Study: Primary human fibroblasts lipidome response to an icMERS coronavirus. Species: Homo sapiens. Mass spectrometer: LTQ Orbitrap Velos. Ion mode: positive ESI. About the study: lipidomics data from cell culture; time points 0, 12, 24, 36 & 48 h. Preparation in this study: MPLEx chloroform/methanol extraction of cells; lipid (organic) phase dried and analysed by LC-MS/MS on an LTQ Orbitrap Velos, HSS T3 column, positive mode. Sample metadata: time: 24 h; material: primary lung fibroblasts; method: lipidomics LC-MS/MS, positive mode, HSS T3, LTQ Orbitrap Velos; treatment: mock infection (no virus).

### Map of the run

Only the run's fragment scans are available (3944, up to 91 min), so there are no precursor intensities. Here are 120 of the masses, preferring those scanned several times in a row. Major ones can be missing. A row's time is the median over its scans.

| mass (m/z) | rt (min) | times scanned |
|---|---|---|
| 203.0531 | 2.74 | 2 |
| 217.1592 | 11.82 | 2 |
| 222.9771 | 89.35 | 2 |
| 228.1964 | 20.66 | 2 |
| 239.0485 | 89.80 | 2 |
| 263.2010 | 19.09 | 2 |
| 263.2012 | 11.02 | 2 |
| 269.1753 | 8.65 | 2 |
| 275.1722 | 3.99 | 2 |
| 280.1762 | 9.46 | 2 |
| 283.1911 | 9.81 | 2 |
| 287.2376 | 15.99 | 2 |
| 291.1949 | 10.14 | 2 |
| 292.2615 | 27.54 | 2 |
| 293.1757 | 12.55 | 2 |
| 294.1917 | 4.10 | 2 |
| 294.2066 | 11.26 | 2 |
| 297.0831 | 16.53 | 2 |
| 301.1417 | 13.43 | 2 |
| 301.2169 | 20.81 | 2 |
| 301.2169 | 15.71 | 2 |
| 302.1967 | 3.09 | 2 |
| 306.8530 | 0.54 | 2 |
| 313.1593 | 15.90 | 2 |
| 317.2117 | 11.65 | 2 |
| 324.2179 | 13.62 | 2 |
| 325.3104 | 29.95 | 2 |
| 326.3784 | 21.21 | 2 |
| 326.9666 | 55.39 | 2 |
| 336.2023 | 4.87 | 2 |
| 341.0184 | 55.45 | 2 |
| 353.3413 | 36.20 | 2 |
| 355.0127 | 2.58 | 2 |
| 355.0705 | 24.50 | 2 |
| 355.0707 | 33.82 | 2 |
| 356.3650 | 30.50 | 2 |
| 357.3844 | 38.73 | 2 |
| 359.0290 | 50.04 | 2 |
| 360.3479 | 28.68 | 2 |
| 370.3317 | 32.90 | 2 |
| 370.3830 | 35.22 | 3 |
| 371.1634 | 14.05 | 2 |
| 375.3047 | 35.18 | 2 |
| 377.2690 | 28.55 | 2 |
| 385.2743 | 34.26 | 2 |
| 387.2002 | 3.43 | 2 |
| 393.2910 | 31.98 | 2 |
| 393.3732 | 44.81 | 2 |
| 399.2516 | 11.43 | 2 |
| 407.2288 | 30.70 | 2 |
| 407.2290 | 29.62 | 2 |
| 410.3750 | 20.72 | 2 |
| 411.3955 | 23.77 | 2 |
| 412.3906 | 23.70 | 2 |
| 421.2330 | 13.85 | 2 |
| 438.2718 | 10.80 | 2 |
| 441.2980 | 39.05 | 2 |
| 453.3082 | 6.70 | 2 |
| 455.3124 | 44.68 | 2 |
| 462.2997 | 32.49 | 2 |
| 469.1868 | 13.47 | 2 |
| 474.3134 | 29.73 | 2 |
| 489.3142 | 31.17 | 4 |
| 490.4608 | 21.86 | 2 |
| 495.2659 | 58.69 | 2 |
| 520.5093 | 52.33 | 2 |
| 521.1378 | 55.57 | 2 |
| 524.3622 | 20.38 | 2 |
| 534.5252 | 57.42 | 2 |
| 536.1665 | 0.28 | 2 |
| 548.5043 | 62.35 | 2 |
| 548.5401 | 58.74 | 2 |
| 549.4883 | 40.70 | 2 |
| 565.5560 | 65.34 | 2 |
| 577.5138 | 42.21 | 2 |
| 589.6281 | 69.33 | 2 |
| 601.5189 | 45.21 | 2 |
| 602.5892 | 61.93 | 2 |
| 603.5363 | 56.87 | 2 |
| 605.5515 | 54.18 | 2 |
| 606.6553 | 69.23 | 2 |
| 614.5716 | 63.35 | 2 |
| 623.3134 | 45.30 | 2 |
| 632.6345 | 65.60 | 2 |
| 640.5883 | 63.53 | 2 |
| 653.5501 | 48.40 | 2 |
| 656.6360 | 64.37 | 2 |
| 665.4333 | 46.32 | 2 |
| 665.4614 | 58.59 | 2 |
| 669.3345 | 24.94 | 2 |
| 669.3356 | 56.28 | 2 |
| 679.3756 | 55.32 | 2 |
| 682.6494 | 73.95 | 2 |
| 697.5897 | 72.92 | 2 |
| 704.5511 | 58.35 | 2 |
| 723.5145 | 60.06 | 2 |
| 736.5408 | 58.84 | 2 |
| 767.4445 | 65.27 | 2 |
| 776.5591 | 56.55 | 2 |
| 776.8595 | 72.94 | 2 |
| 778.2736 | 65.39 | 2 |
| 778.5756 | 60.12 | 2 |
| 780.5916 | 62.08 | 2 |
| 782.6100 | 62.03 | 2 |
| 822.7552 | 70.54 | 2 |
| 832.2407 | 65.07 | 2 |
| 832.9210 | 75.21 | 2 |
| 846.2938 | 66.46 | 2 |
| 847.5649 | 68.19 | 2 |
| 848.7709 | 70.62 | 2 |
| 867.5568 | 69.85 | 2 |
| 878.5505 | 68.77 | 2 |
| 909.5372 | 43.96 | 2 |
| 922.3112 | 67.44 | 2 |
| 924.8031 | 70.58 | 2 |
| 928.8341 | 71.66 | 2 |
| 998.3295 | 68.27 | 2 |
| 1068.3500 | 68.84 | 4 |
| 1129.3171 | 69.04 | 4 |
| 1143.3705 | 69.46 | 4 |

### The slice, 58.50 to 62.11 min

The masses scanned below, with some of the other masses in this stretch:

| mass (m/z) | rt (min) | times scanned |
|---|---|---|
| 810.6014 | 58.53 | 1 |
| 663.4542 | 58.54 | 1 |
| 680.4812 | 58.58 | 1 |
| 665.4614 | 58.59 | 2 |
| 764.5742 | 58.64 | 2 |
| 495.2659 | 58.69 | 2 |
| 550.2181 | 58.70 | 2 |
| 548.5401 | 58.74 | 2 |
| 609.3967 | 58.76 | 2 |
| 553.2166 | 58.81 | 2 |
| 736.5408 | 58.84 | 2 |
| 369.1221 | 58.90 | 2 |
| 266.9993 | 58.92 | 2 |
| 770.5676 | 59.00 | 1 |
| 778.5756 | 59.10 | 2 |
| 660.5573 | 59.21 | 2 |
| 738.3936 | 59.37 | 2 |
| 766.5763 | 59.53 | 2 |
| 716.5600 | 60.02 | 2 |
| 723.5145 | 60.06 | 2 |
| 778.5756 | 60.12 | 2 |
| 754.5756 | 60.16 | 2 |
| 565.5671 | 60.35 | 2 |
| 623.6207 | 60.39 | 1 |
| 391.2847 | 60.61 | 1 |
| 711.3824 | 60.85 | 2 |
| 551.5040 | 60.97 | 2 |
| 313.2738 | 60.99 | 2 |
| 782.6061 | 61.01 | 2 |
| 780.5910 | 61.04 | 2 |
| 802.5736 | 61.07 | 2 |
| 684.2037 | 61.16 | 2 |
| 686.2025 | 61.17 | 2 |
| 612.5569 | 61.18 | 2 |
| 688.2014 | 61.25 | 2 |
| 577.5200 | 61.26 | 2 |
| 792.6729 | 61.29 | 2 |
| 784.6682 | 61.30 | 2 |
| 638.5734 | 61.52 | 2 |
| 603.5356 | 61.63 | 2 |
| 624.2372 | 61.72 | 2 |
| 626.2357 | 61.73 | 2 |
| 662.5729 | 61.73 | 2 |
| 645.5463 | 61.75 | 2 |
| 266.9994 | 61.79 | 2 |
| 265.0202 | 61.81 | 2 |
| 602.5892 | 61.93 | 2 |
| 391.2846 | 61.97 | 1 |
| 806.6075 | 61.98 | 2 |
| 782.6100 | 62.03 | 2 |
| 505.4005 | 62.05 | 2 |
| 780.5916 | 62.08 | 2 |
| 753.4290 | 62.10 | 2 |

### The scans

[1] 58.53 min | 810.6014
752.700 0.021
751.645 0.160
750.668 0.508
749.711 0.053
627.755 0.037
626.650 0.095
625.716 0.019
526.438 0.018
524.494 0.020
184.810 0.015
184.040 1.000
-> Ion C46H85NO8P+, likely [M+H]+ of C46H84NO8P; structure open.
Peak assignments: 184.040 C11H6NO2+

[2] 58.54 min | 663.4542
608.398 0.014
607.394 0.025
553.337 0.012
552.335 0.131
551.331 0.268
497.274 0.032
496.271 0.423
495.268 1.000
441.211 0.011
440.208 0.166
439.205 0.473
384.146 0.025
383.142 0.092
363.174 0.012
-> [M+H]+ of C42H63O4P; best candidate, uncertain: Tris(2,4-di-tert-butylphenyl)phosphate, CC(C)(C)c1ccc(OP(=O)(Oc2ccc(C(C)(C)C)cc2C(C)(C)C)Oc2ccc(C(C)(C)C)cc2C(C)(C)C)c(C(C)(C)C)c1.
Peak assignments: 383.142 C22H24O4P+; 439.205 C26H32O4P+; 495.268 C30H40O4P+ (loss of C12H24); 551.331 C34H48O4P+ (loss of C8H16)
Ranked candidates for C42H63O4P [M+H]+: Tris(2,4-di-tert-butylphenyl)phosphate, CC(C)(C)c1ccc(OP(=O)(Oc2ccc(C(C)(C)C)cc2C(C)(C)C)Oc2ccc(C(C)(C)C)cc2C(C)(C)C)c(C(C)(C)C)c1, p=0.65; not listed, p=0.35

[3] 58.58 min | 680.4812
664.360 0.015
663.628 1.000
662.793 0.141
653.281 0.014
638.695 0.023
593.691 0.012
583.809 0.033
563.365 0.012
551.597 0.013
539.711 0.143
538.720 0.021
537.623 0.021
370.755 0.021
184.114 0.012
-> Ion formula probably C42H67NO4P+. Another ion of the same compound would help confirm this. Much of the strong signal is not assigned to this ion.

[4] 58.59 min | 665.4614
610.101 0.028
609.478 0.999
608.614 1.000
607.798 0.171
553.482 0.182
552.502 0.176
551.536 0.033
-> Ion formula probably C42H64O4P+. The selected precursor is its M+2 isotope peak.

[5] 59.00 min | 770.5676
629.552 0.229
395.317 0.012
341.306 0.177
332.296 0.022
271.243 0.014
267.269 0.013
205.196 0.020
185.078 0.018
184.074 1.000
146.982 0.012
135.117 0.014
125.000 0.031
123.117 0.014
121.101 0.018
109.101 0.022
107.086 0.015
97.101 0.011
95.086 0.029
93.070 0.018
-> The ion is C43H81NO8P+.
Peak assignments: 184.074 C5H15NO4P+; 341.306 C21H41O3+; 629.552 C41H73O4+ (loss of C2H8NO4P)

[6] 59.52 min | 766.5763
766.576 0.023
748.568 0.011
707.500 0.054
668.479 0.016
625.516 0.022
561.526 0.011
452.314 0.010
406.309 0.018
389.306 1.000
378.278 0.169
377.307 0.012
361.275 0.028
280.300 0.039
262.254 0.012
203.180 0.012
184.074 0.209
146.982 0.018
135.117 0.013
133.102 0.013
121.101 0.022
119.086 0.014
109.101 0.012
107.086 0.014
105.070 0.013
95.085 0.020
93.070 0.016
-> The ion is C44H81NO7P+.
Peak assignments: 184.074 C5H15NO4P+; 378.278 C19H41NO4P+; 389.306 C25H41O3+; 707.500 C41H72O7P+ (loss of C3H9N); 766.576 C44H81NO7P+ (precursor)

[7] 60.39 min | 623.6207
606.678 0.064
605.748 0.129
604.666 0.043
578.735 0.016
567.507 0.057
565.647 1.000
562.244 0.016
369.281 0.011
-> Reads as inorganic or metal-containing ion.

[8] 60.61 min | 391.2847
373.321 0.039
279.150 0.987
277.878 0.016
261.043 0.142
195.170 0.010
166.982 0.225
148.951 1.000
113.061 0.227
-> Ion formula probably C24H39O4+. A better scan would help confirm this. Much of the strong signal is not assigned to this ion.

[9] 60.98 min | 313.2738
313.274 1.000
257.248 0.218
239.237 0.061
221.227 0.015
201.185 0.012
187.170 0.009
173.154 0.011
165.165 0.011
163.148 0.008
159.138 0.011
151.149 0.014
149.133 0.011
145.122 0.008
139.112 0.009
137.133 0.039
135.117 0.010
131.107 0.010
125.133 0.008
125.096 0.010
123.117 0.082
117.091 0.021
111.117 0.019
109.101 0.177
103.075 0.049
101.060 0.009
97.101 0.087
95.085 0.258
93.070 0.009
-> The ion is C19H37O3+.
Peak assignments: 95.085 C7H11+; 97.101 C7H13+; 103.075 C5H11O2+; 109.101 C8H13+; 111.117 C8H15+; 117.091 C6H13O2+ (loss of C13H24O); 123.117 C9H15+ (loss of C10H22O3); 137.133 C10H17+ (loss of C9H20O3); 149.133 C11H17+; 151.149 C11H19+ (loss of C8H18O3); 159.138 C9H19O2+ (loss of C10H18O); 165.165 C12H21+ (loss of C7H16O3); 173.154 C10H21O2+ (loss of C9H16O); 201.185 C12H25O2+ (loss of C7H12O); 221.227 C16H29+ (loss of C3H8O3); 239.237 C16H31O+ (loss of C3H6O2); 257.248 C16H33O2+ (loss of C3H4O); 313.274 C19H37O3+ (precursor)

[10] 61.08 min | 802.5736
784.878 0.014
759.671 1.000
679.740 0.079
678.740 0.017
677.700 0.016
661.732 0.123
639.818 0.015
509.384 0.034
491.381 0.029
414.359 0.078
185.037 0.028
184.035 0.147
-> Ion formula probably C45H82NNaO7P+. A better scan would help confirm this. Much of the strong signal is not assigned to this ion.

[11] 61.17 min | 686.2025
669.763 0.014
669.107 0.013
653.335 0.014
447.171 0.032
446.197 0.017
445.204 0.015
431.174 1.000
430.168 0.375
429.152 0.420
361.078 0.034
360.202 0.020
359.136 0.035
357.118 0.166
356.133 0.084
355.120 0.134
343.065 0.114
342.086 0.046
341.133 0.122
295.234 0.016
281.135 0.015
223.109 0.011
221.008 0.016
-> Reads as siloxane background ion. A better scan would help confirm this.

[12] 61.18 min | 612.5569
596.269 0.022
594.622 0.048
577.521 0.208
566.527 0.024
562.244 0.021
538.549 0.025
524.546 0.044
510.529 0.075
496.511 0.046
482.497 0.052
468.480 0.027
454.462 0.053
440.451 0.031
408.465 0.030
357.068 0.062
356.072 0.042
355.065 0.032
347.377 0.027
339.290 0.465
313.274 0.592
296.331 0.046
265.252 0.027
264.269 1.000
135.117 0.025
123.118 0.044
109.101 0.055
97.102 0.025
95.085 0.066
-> The ion is C37H74NO5+.
Peak assignments: 95.085 C7H11+; 109.101 C8H13+; 123.118 C9H15+; 264.269 C18H34N+; 296.331 C20H42N+; 313.274 C19H37O3+; 339.290 C21H39O3+; 454.462 C29H60NO2+ (loss of C8H14O3); 496.511 C32H66NO2+ (loss of C5H8O3); 577.521 C37H69O4+ (loss of H2O + NH3)

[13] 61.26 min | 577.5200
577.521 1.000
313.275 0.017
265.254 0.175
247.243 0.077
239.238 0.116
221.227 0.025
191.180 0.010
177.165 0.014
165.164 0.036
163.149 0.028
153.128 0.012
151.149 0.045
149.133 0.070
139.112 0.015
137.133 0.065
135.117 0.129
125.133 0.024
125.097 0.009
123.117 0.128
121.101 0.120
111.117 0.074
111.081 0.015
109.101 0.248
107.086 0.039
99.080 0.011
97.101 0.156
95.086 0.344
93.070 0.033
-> The ion is C37H69O4+. Class: Glycerolipids.
Peak assignments: 93.070 C7H9+; 95.086 C7H11+; 97.101 C7H13+; 107.086 C8H11+; 109.101 C8H13+; 111.081 C7H11O+; 111.117 C8H15+; 121.101 C9H13+; 123.117 C9H15+; 125.133 C9H17+; 135.117 C10H15+; 137.133 C10H17+; 139.112 C9H15O+; 149.133 C11H17+; 151.149 C11H19+; 163.149 C12H19+; 165.164 C12H21+; 177.165 C13H21+; 221.227 C16H29+; 239.238 C16H31O+; 247.243 C18H31+; 265.254 C18H33O+; 313.275 C19H37O3+; 577.521 C37H69O4+ (precursor)

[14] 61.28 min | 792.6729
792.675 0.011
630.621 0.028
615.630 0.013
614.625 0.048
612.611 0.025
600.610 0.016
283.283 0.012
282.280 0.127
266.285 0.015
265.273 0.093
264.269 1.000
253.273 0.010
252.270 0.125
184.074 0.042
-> Probably HexCer 42:2;O2, C48H91NO8, as [M+H-H2O]+.
Peak assignments: 252.270 C17H34N+; 264.269 C18H34N+; 282.280 C18H36NO+; 614.625 C42H80NO+ (loss of C6H10O6); 792.675 C48H90NO7+ (precursor)

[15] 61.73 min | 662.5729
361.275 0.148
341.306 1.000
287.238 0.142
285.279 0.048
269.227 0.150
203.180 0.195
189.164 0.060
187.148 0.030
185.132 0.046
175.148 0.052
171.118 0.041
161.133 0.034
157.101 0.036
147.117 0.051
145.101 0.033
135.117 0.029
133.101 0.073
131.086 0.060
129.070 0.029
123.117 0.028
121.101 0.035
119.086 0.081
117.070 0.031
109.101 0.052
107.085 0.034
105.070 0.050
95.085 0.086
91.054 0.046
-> DG 18:0_20:4, C41H72O5, [M+NH4]+ (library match).
Peak assignments: 91.054 C7H7+; 95.085 C7H11+; 105.070 C8H9+; 107.085 C8H11+; 109.101 C8H13+; 117.070 C9H9+; 119.086 C9H11+; 121.101 C9H13+; 123.117 C9H15+; 131.086 C10H11+; 133.101 C10H13+; 135.117 C10H15+; 145.101 C11H13+; 147.117 C11H15+; 157.101 C12H13+; 161.133 C12H17+; 171.118 C13H15+; 175.148 C13H19+; 185.132 C14H17+; 187.148 C14H19+; 189.164 C14H21+; 203.180 C15H23+; 269.227 C20H29+; 285.279 C18H37O2+; 287.238 C20H31O+; 341.306 C21H41O3+; 361.275 C23H37O3+

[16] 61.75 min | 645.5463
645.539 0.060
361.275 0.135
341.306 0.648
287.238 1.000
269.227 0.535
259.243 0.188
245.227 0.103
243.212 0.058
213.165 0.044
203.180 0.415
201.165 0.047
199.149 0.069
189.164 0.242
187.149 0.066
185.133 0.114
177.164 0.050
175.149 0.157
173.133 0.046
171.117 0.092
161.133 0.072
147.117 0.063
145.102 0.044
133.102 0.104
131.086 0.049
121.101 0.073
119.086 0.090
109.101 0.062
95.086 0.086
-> Appears at about the same time as scan 15, and the two masses fit one molecule, C41H72O5, as [M+NH4]+ there and [M+H]+ here. So this ion is probably C41H73O5+.
Peak assignments: 95.086 C7H11+; 109.101 C8H13+; 119.086 C9H11+; 121.101 C9H13+; 131.086 C10H11+; 133.102 C10H13+; 145.102 C11H13+; 147.117 C11H15+; 161.133 C12H17+; 171.117 C13H15+; 173.133 C13H17+; 175.149 C13H19+; 177.164 C13H21+; 185.133 C14H17+; 187.149 C14H19+; 189.164 C14H21+; 199.149 C15H19+; 201.165 C15H21+; 203.180 C15H23+; 213.165 C16H21+; 243.212 C18H27+; 245.227 C18H29+; 259.243 C19H31+; 269.227 C20H29+; 287.238 C20H31O+; 341.306 C21H41O3+; 361.275 C23H37O3+; 645.539 C41H73O5+ (precursor)

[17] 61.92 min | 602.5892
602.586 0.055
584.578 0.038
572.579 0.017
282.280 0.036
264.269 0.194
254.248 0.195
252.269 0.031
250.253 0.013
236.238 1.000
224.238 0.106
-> The ion is C40H76NO2+.
Peak assignments: 224.238 C15H30N+; 236.238 C16H30N+; 254.248 C16H32NO+; 264.269 C18H34N+; 602.586 C40H76NO2+ (precursor)

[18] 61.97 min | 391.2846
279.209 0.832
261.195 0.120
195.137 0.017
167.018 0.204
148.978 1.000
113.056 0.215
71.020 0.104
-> Ion formula probably C24H39O4+. Much of the strong signal is not assigned to this ion.

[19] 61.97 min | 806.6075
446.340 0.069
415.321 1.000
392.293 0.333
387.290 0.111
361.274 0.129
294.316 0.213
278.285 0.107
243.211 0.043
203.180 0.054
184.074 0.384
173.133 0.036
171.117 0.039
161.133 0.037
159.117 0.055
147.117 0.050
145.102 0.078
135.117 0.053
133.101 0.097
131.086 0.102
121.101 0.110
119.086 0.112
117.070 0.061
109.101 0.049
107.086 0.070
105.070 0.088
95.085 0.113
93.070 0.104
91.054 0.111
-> The ion is C47H85NO7P+.
Peak assignments: 91.054 C7H7+; 93.070 C7H9+; 95.085 C7H11+; 105.070 C8H9+; 107.086 C8H11+; 109.101 C8H13+; 117.070 C9H9+; 119.086 C9H11+; 121.101 C9H13+; 131.086 C10H11+; 133.101 C10H13+; 135.117 C10H15+; 145.102 C11H13+; 147.117 C11H15+; 159.117 C12H15+; 184.074 C5H15NO4P+; 203.180 C15H23+; 243.211 C18H27+; 278.285 C19H36N+; 294.316 C20H40N+; 361.274 C23H37O3+; 387.290 C25H39O3+; 392.293 C20H43NO4P+; 415.321 C27H43O3+; 446.340 C24H49NO4P+

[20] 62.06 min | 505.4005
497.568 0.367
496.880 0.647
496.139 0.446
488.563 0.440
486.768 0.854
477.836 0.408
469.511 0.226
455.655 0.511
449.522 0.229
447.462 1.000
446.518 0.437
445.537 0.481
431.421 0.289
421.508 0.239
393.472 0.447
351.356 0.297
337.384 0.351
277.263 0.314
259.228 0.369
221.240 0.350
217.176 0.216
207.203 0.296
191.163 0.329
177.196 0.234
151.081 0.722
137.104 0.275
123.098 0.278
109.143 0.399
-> Ion formula probably C30H53N2O4+. A better scan would help confirm this. Much of the strong signal is not assigned to this ion.

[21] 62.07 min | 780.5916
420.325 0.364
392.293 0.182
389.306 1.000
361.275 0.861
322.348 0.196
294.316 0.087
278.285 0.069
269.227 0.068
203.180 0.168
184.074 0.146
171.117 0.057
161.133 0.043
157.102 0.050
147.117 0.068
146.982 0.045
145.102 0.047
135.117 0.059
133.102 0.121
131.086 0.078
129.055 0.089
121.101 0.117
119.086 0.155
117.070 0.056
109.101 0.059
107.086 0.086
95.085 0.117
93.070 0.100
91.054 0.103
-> The ion is C45H83NO7P+.
Peak assignments: 91.054 C7H7+; 93.070 C7H9+; 95.085 C7H11+; 107.086 C8H11+; 109.101 C8H13+; 117.070 C9H9+; 119.086 C9H11+; 121.101 C9H13+; 129.055 C6H9O3+; 131.086 C10H11+; 133.102 C10H13+; 135.117 C10H15+; 145.102 C11H13+; 147.117 C11H15+; 157.102 C12H13+; 161.133 C12H17+; 171.117 C13H15+; 184.074 C5H15NO4P+; 203.180 C15H23+; 269.227 C20H29+; 278.285 C19H36N+; 294.316 C20H40N+; 322.348 C22H44N+; 361.275 C23H37O3+; 389.306 C25H41O3+; 392.293 C20H43NO4P+

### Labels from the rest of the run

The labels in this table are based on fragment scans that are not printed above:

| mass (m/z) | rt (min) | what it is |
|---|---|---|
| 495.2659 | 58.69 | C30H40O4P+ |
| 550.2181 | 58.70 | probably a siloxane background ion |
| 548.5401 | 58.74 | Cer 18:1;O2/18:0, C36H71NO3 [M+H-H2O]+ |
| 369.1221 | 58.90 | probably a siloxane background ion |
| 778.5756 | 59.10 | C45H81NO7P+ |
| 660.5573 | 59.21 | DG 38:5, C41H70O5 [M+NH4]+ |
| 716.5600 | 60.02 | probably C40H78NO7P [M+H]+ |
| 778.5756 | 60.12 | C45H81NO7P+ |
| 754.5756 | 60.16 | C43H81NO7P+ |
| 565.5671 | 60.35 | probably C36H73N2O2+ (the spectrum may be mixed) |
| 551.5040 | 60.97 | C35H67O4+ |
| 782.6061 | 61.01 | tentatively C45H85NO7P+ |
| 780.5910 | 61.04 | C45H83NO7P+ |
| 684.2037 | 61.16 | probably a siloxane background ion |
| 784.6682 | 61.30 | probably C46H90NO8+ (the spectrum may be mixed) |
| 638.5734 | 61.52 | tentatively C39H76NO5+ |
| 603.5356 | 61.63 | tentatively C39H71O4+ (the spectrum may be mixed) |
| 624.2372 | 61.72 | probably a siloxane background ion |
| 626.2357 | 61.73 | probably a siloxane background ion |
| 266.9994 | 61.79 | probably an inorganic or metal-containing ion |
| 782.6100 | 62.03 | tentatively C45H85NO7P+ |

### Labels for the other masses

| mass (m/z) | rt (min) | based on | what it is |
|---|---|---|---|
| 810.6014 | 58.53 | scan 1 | probably C46H84NO8P [M+H]+ |
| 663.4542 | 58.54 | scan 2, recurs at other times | tentatively Tris(2,4-di-tert-butylphenyl)phosphate, C42H63O4P [M+H]+, usually a lab contaminant (perhaps background, or a peak's tail) |
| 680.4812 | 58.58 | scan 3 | tentatively C42H67NO4P+ (the spectrum may be mixed) |
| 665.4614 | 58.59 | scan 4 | perhaps an isotope peak of C42H64O4P+ |
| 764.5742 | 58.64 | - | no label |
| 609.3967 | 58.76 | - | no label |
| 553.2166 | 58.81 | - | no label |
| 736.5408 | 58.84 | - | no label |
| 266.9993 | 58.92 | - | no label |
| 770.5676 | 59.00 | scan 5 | C43H81NO8P+ |
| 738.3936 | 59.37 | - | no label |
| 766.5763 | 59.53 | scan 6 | C44H81NO7P+ |
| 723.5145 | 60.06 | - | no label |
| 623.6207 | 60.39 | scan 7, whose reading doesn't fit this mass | no label |
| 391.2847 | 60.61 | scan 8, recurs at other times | tentatively C24H39O4+ (the spectrum may be mixed) (perhaps background, or a peak's tail) |
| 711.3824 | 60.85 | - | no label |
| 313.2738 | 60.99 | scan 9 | C19H37O3+ |
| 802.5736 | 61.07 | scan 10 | tentatively C45H82NNaO7P+ (the spectrum may be mixed) |
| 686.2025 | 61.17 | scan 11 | probably a siloxane background ion |
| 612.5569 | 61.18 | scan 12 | C37H74NO5+ |
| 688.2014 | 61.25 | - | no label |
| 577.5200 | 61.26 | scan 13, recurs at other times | C37H69O4+ (perhaps background, or a peak's tail) |
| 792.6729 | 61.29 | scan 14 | likely HexCer 42:2;O2, C48H91NO8 [M+H-H2O]+ |
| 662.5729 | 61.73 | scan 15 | putatively DG 18:0_20:4, C41H72O5 [M+NH4]+ |
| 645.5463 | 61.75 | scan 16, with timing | probably [M+H]+ of the molecule that gives 662.5729 (putatively DG 18:0_20:4) |
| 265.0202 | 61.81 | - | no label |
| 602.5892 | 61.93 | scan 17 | C40H76NO2+ |
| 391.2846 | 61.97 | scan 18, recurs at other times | tentatively C24H39O4+ (the spectrum may be mixed) (perhaps background, or a peak's tail) |
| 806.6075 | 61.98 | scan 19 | C47H85NO7P+ |
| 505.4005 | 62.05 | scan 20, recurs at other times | tentatively C30H53N2O4+ (the spectrum may be mixed) (perhaps background, or a peak's tail) |
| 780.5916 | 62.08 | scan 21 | C45H83NO7P+ |
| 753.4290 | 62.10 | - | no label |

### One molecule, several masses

- At 61.73 min, 2 masses probably come from one molecule, putatively DG 18:0_20:4 (C41H72O5): 662.5729 [M+NH4]+ and 645.5463 [M+H]+.